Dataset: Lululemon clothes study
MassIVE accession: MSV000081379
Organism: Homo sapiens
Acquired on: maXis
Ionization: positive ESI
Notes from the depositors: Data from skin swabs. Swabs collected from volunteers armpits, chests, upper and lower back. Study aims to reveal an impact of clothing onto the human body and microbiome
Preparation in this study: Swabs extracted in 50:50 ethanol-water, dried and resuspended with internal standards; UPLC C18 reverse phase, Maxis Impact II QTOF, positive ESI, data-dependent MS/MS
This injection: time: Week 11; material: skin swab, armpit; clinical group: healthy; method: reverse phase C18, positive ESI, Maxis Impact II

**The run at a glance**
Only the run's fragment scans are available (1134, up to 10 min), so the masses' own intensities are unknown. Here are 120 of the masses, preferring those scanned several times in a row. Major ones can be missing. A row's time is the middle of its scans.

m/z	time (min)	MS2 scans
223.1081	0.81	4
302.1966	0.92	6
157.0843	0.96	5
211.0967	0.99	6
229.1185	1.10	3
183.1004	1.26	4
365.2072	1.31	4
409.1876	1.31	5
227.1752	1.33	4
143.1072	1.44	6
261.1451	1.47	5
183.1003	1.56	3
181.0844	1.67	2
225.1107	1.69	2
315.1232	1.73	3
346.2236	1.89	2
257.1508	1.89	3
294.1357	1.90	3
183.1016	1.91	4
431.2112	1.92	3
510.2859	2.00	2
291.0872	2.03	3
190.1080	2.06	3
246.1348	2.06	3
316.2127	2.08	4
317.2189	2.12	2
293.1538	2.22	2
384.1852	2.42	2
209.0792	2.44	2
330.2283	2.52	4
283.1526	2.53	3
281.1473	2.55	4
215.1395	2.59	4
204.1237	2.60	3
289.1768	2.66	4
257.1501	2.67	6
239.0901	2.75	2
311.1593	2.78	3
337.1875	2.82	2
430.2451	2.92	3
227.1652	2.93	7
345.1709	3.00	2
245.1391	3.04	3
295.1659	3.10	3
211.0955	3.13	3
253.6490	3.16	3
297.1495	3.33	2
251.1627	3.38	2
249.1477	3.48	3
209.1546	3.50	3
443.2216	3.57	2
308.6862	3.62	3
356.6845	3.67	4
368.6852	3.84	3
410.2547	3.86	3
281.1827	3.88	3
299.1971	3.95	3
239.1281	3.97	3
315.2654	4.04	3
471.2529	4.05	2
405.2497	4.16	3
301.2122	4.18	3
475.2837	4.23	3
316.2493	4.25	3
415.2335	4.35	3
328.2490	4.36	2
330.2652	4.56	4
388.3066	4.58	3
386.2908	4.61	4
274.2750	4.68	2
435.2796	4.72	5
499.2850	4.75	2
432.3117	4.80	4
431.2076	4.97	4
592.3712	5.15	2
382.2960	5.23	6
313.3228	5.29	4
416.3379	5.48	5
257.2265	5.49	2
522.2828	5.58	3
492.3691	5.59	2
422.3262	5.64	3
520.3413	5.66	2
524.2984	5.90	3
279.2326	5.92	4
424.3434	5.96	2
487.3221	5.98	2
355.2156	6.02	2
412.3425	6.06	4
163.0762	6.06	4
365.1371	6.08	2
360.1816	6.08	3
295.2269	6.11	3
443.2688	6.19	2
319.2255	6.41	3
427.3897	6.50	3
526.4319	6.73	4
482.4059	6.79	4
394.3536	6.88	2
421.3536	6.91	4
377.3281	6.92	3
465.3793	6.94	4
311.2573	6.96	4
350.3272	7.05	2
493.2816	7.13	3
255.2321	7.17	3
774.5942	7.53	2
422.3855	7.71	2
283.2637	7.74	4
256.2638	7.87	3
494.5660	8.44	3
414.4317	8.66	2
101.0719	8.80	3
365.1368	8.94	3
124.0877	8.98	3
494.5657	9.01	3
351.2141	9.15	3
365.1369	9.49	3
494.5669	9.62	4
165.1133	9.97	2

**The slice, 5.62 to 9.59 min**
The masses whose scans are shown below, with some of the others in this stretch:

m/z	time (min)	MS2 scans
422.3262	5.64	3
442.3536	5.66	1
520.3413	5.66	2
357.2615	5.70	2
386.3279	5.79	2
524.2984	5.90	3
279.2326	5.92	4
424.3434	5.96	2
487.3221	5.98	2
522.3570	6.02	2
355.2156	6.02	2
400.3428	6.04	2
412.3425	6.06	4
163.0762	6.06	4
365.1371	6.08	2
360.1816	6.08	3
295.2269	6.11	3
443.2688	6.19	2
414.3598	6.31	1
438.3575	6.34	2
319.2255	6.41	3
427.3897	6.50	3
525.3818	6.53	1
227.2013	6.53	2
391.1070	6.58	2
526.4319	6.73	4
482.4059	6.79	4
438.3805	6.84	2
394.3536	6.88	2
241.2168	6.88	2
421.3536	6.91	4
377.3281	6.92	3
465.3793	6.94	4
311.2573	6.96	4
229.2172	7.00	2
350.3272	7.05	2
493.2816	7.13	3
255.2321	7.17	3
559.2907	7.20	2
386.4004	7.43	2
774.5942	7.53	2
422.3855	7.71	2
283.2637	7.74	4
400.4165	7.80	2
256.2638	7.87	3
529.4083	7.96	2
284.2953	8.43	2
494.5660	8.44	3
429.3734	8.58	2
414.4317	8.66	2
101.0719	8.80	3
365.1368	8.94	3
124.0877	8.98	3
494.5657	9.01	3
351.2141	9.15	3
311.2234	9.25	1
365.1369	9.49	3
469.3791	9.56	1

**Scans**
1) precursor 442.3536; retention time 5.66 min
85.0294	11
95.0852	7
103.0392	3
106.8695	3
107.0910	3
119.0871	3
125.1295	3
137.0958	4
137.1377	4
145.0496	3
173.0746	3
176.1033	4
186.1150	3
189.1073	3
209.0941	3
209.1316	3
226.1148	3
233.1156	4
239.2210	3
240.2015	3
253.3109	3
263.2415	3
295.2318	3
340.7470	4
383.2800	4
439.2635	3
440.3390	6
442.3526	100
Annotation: Losses from the precursor: C3H9N to 383.2800. Small ions: 85.0294 C4H5O2+. No formula scored well. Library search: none.

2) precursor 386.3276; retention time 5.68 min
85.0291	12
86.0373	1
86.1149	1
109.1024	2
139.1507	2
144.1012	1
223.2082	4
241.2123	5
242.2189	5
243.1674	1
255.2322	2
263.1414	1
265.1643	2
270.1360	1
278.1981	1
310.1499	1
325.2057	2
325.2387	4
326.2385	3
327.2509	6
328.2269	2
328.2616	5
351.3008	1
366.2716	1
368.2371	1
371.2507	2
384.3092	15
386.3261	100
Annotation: CAR 15:0, C22H43NO4, [M+H]+; acylcarnitine by its class-specific fragments.
Peak assignments: 85.0291 C4H5O2+; 109.1024 C8H13+; 144.1012 C7H14NO2+; 223.2082 C15H27O+; 255.2322 C16H31O2+; 327.2509 C19H35O4+ loss of C3H9N; 386.3261 C22H44NO4+ (precursor)

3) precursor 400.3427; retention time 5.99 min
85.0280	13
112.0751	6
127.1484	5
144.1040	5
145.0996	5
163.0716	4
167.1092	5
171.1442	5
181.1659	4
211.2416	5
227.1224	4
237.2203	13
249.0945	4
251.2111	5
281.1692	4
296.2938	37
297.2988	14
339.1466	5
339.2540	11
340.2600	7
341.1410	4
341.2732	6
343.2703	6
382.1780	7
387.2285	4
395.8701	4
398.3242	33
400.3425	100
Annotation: Ion formula probably C23H46NO4+.

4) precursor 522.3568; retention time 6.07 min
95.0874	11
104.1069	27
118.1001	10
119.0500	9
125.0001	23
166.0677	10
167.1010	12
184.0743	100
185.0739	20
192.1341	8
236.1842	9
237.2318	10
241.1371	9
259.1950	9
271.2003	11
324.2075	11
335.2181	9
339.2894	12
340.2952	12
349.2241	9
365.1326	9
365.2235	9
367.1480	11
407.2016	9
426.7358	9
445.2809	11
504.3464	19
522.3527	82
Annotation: lysophosphatidylcholine; LPC 18:1; C26H52NO7P; [M+H]+. Double-bond position and branching are not determined.
Peak assignments: 95.0874 C7H11+; 104.1069 C5H14NO+; 119.0500 C8H7O+; 125.0001 C2H6O4P+; 236.1842 C11H26NO4+; 339.2894 C21H39O3+; 504.3464 C26H51NO6P+ loss of H2O; 522.3527 C26H53NO7P+ (precursor)

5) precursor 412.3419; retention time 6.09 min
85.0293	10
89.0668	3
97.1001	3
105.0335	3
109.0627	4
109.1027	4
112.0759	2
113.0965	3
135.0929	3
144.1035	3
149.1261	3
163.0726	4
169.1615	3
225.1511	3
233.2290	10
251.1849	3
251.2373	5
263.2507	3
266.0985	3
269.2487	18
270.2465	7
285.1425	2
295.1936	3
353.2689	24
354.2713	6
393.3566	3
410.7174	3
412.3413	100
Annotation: [M+H]+ of CAR 17:1, C24H45NO4 (rule-based lipid annotation). The chain is known only by its carbons and double bonds.
Peak assignments: 85.0293 C4H5O2+; 97.1001 C7H13+; 105.0335 C7H5O+; 109.1027 C8H13+; 112.0759 C6H10NO+; 113.0965 C7H13O+; 144.1035 C7H14NO2+; 233.2290 C17H29+; 251.2373 C17H31O+; 269.2487 C17H33O2+; 353.2689 C21H37O4+ loss of C3H9N; 412.3413 C24H46NO4+ (precursor)

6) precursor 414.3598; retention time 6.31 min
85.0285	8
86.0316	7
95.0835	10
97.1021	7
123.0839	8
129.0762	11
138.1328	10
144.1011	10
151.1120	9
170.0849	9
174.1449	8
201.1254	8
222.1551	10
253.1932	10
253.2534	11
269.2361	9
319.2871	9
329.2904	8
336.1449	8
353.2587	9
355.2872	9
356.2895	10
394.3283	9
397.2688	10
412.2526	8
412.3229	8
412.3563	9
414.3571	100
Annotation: CAR 17:0, C24H47NO4, [M+H]+; acylcarnitine by its class-specific fragments.
Peak assignments: 85.0285 C4H5O2+; 97.1021 C7H13+; 144.1011 C7H14NO2+; 151.1120 C10H15O+; 201.1254 C14H17O+; 253.2534 C17H33O+; 355.2872 C21H39O4+ loss of C3H9N; 414.3571 C24H48NO4+ (precursor)

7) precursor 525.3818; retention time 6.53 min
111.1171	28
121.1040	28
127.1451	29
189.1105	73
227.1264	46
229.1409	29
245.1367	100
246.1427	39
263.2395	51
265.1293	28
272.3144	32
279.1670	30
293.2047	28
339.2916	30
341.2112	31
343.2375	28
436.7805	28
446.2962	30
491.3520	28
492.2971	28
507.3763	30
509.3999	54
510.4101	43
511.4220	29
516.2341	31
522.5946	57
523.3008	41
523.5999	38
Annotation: Losses from the precursor: H2O to 507.3763. Small ions: 111.1171 C8H15+. No formula scored well. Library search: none.

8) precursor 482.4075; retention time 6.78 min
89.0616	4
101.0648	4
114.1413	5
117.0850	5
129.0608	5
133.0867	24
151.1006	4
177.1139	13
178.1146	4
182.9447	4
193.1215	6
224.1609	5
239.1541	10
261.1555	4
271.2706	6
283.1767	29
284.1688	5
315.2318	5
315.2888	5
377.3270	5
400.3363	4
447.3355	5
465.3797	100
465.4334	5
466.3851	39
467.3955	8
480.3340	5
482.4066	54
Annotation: Ion C25H56NO7+, likely [M+NH4]+ of C25H52O7; structure open. A better scan would help confirm this. (p = 0.82).
Peak assignments: 193.1215 C12H17O2+; 283.1767 C12H27O7+; 284.1688 C11H26NO7+; 377.3270 C21H45O5+; 465.3797 C25H53O7+ loss of NH3; 482.4066 C25H56NO7+ (precursor)
Structure candidates for C25H52O7 [M+NH4]+, most likely first: CCCCCCCCCCCCCOCCOCCOCCOCCOCCOCCO, p=27%; CC(C)CCCCCCCCCCOCCOCCOCCOCCOCCOCCO, p=12%; other, p=61%

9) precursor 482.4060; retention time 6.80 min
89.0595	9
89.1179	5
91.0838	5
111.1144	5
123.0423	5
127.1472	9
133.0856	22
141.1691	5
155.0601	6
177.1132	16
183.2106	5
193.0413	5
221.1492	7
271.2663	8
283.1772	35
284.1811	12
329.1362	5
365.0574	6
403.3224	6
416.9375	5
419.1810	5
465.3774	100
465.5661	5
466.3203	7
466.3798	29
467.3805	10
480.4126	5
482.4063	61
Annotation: Ion C25H56NO7+, likely [M+NH4]+ of C25H52O7; structure open. (p = 0.83). Likely class: Organooxygen compounds. A better scan would help confirm this.
Peak assignments: 123.0423 C7H7O2+; 127.1472 C9H19+; 183.2106 C13H27+; 283.1772 C12H27O7+; 465.3774 C25H53O7+ loss of NH3; 482.4063 C25H56NO7+ (precursor)
Structure candidates for C25H52O7 [M+NH4]+, most likely first: CCCCCCCCCCCCCOCCOCCOCCOCCOCCOCCO, p=27%; CC(C)CCCCCCCCCCOCCOCCOCCOCCOCCOCCO, p=12%; other, p=61%

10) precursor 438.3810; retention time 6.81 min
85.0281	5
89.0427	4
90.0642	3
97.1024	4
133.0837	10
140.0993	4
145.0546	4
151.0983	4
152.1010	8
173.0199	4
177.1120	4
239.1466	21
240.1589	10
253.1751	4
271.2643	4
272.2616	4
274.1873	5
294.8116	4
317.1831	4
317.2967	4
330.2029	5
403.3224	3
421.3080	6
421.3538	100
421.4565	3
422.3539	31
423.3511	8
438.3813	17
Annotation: Ion formula probably C23H52NO6+. Another ion of the same compound would help confirm this. (p = 0.62).
Peak assignments: 85.0281 C4H5O2+; 151.0983 C6H15O4+; 239.1466 C10H23O6+; 421.3538 C23H49O6+ loss of NH3; 438.3813 C23H52NO6+ (precursor)

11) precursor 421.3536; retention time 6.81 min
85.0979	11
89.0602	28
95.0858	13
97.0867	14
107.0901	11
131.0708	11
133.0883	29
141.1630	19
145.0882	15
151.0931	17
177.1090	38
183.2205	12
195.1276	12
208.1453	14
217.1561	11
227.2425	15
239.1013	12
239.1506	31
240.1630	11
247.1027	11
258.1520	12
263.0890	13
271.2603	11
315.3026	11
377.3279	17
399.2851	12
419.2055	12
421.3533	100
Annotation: Ion formula probably C23H49O6+. A better scan would help confirm this. Some main peaks are unassigned, so the spectrum may be mixed.

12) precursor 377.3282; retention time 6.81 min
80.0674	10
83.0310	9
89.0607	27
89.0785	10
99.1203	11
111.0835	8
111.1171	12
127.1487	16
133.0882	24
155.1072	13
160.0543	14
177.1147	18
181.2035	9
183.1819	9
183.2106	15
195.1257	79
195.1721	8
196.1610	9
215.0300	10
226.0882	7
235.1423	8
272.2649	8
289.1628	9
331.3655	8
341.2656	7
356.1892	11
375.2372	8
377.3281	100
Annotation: Ion formula probably C21H45O5+.

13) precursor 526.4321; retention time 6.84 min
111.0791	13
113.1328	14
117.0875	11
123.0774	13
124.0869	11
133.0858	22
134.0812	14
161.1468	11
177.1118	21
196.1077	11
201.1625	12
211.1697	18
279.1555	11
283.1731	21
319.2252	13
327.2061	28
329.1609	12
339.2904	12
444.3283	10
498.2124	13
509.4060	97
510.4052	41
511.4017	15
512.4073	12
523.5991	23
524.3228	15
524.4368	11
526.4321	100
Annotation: Ion formula probably C27H60NO8+. A better scan would help confirm this. (p = 0.87).
Peak assignments: 111.0791 C7H11O+; 113.1328 C8H17+; 201.1625 C15H21+; 211.1697 C13H23O2+; 283.1731 C12H27O7+; 509.4060 C27H57O8+ loss of NH3; 510.4052 C26H56NO8+ loss of CH4; 526.4321 C27H60NO8+ (precursor)

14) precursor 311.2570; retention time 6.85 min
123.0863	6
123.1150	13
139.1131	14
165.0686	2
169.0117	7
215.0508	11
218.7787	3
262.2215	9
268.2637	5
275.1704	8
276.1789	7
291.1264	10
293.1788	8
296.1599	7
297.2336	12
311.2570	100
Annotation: Ion formula probably C19H35O3+. A better scan would help confirm this.

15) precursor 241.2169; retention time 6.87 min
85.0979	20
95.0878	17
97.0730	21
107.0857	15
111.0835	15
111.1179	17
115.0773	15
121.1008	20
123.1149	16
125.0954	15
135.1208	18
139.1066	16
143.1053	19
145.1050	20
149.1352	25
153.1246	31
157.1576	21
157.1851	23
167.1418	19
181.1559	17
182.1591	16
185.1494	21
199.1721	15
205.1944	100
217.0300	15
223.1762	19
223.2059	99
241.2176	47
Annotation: Composition C15H29O2+; not identified further. A better scan would help confirm this.

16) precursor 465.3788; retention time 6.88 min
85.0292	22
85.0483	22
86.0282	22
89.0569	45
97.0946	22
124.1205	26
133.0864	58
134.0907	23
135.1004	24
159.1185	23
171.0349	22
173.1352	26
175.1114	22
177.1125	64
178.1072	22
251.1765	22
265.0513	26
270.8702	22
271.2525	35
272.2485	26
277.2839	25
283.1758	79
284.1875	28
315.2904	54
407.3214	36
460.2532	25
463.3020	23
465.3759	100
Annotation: Ion formula probably C25H53O7+. Some main peaks are unassigned, so the spectrum may be mixed.

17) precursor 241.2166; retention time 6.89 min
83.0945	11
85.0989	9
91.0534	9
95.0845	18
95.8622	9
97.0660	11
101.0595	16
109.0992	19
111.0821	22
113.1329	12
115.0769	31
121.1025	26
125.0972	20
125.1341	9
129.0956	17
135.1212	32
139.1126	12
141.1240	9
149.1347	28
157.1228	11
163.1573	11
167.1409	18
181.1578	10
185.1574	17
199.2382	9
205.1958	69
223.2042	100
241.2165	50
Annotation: Composition C15H29O2+; not identified further. (p = 0.99).
Peak assignments: 91.0534 C7H7+; 95.0845 C7H11+; 97.0660 C6H9O+; 101.0595 C5H9O2+; 111.0821 C7H11O+; 113.1329 C8H17+; 115.0769 C6H11O2+; 121.1025 C9H13+; 125.0972 C8H13O+; 125.1341 C9H17+; 139.1126 C9H15O+; 157.1228 C9H17O2+ loss of C6H12; 181.1578 C12H21O+ loss of C3H8O; 205.1958 C15H25+ loss of 2 H2O; 223.2042 C15H27O+ loss of H2O; 241.2165 C15H29O2+ (precursor)

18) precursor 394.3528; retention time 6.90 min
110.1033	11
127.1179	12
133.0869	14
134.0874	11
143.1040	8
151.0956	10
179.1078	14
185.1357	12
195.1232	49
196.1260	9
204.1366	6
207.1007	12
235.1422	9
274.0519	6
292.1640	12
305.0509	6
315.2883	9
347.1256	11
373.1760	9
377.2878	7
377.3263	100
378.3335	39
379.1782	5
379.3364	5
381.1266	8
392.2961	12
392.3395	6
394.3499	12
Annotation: Ion C21H48NO5+, likely [M+NH4]+ of C21H44O5; structure open. A better scan would help confirm this. (p = 0.92).
Peak assignments: 151.0956 C6H15O4+; 195.1232 C8H19O5+; 315.2883 C19H39O3+; 377.3263 C21H45O5+ loss of NH3; 394.3499 C21H48NO5+ (precursor)
Structure candidates for C21H44O5 [M+NH4]+, most likely first: 2-[2-[2-(2-tridecoxyethoxy)ethoxy]ethoxy]ethanol, CCCCCCCCCCCCCOCCOCCOCCOCCO, p=21%; 2-[2-[2-[2-(11-methyldodecoxy)ethoxy]ethoxy]ethoxy]ethanol, CC(C)CCCCCCCCCCOCCOCCOCCOCCO, p=9%; CCCCCCCCCC(C)CCOCCOCCOCCOCCO (in silico), p=3%; other, p=67%

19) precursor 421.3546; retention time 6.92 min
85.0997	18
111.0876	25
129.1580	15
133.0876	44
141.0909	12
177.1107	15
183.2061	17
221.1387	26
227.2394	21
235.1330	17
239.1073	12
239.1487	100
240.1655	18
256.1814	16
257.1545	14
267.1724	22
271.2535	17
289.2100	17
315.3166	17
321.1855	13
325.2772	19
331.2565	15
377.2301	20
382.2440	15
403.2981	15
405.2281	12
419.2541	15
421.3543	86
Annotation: Ion formula probably C23H49O6+. A better scan would help confirm this.

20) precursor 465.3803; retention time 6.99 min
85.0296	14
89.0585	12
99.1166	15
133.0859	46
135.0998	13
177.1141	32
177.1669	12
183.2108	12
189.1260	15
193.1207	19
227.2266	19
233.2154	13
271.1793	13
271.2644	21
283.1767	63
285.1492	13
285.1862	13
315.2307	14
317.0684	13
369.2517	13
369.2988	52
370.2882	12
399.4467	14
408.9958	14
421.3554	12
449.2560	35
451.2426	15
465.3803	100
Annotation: Ion formula probably C25H53O7+. A better scan would help confirm this.

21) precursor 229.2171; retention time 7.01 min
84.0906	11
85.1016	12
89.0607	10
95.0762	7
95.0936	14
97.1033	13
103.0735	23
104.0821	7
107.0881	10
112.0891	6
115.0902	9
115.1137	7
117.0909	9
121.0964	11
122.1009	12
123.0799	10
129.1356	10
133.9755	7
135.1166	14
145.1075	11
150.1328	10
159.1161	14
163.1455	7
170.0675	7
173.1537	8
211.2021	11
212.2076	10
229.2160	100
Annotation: Ion formula probably C14H29O2+. A better scan would help confirm this.

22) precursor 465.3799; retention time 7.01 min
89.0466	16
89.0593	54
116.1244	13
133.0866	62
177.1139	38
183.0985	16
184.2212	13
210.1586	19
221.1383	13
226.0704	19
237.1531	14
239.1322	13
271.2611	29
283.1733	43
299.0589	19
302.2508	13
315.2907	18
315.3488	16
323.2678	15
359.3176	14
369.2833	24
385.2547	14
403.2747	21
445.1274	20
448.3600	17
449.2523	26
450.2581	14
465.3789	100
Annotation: Ion formula probably C25H53O7+. A better scan would help confirm this.

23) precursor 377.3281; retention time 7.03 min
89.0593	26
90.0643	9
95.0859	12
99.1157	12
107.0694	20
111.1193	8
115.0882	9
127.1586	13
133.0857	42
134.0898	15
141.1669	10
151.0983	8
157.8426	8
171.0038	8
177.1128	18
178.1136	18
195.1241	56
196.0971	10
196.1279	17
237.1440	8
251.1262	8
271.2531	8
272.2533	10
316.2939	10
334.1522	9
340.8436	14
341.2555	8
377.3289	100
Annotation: Elutes with scan 18, and together they fit one molecule, C21H44O5, as [M+NH4]+ there and [M+H]+ here. That would make the ion C21H45O5+.

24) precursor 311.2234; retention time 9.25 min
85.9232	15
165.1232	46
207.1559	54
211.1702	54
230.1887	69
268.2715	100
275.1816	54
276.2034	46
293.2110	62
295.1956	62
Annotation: Ion formula probably C18H31O4+. This spectrum alone may not be enough to confirm it. Some main peaks are unassigned, so the spectrum may be mixed.

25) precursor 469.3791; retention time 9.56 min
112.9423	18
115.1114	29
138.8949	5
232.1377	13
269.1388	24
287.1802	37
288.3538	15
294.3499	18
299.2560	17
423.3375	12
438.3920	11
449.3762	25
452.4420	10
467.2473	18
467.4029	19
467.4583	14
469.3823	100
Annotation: Losses from the precursor: HF to 449.3762, C2H6O to 423.3375. No formula scored well. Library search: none.

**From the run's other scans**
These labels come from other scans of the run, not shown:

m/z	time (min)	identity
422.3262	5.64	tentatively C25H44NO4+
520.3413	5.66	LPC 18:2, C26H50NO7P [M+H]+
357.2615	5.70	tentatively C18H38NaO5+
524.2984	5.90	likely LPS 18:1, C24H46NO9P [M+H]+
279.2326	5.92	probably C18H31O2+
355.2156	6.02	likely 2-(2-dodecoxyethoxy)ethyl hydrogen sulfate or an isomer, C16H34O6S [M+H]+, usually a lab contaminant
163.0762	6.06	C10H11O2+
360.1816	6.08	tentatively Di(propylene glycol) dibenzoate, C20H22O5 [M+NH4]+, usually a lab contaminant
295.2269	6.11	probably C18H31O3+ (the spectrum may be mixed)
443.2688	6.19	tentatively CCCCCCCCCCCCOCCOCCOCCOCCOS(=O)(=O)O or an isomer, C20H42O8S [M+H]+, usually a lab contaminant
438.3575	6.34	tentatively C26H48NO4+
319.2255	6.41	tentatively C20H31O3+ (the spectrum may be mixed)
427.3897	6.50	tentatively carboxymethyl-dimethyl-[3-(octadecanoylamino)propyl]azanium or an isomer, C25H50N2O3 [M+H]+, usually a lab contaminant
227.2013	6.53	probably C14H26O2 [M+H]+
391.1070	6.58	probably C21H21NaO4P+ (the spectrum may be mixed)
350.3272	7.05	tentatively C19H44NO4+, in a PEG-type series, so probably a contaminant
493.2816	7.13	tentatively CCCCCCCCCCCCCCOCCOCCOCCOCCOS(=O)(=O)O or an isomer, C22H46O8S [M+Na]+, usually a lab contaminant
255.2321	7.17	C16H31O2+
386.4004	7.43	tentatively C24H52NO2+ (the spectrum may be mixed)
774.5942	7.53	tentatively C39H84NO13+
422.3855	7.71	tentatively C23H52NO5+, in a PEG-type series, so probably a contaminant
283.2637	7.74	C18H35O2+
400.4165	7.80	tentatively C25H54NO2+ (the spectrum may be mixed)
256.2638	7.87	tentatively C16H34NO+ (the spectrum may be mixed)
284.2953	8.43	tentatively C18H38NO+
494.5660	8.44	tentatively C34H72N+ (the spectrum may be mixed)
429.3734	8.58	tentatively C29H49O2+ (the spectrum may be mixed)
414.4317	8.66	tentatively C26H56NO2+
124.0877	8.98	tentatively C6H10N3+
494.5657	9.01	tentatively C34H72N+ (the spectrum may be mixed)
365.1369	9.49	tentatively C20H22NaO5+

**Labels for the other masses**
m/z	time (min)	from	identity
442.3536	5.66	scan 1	no label
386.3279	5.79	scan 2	CAR 15:0, C22H43NO4 [M+H]+
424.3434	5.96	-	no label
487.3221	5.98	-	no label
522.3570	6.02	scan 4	LPC 18:1, C26H52NO7P [M+H]+
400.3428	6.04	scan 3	tentatively C23H46NO4+
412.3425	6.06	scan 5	CAR 17:1, C24H45NO4 [M+H]+
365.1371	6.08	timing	probably [M+Na]+ of the molecule that gives 360.1816 (tentatively Di(propylene glycol) dibenzoate), usually a lab contaminant
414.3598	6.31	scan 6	CAR 17:0, C24H47NO4 [M+H]+
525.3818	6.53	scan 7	no label
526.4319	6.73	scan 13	tentatively C27H60NO8+, in a PEG-type series, so probably a contaminant
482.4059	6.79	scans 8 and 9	probably C25H52O7 [M+NH4]+, in a PEG-type series, so probably a contaminant
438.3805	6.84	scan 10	tentatively C23H52NO6+, in a PEG-type series, so probably a contaminant
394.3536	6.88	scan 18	probably C21H44O5 [M+NH4]+, in a PEG-type series, so probably a contaminant
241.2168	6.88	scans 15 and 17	probably C15H29O2+
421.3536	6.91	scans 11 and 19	tentatively C23H49O6+ (the spectrum may be mixed), in a PEG-type series, so probably a contaminant
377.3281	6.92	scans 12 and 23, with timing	probably [M+H]+ of the molecule that gives 394.3536 (C21H44O5), in a PEG-type series, so probably a contaminant
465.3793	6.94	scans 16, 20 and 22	tentatively C25H53O7+ (the spectrum may be mixed), in a PEG-type series, so probably a contaminant
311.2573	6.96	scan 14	tentatively C19H35O3+
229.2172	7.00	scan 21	tentatively C14H29O2+
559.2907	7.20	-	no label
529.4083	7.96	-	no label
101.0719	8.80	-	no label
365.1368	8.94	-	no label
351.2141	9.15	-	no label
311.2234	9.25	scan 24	tentatively C18H31O4+ (the spectrum may be mixed)
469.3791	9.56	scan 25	no label

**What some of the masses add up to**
- At 6.08 min, 2 masses probably come from one molecule, tentatively Di(propylene glycol) dibenzoate (C20H22O5), usually a lab contaminant: 360.1816 [M+NH4]+ and 365.1371 [M+Na]+.
- At 6.88 min, 2 masses probably come from one molecule, C21H44O5, in a PEG-type series, so probably a contaminant: 394.3536 [M+NH4]+ and 377.3281 [M+H]+.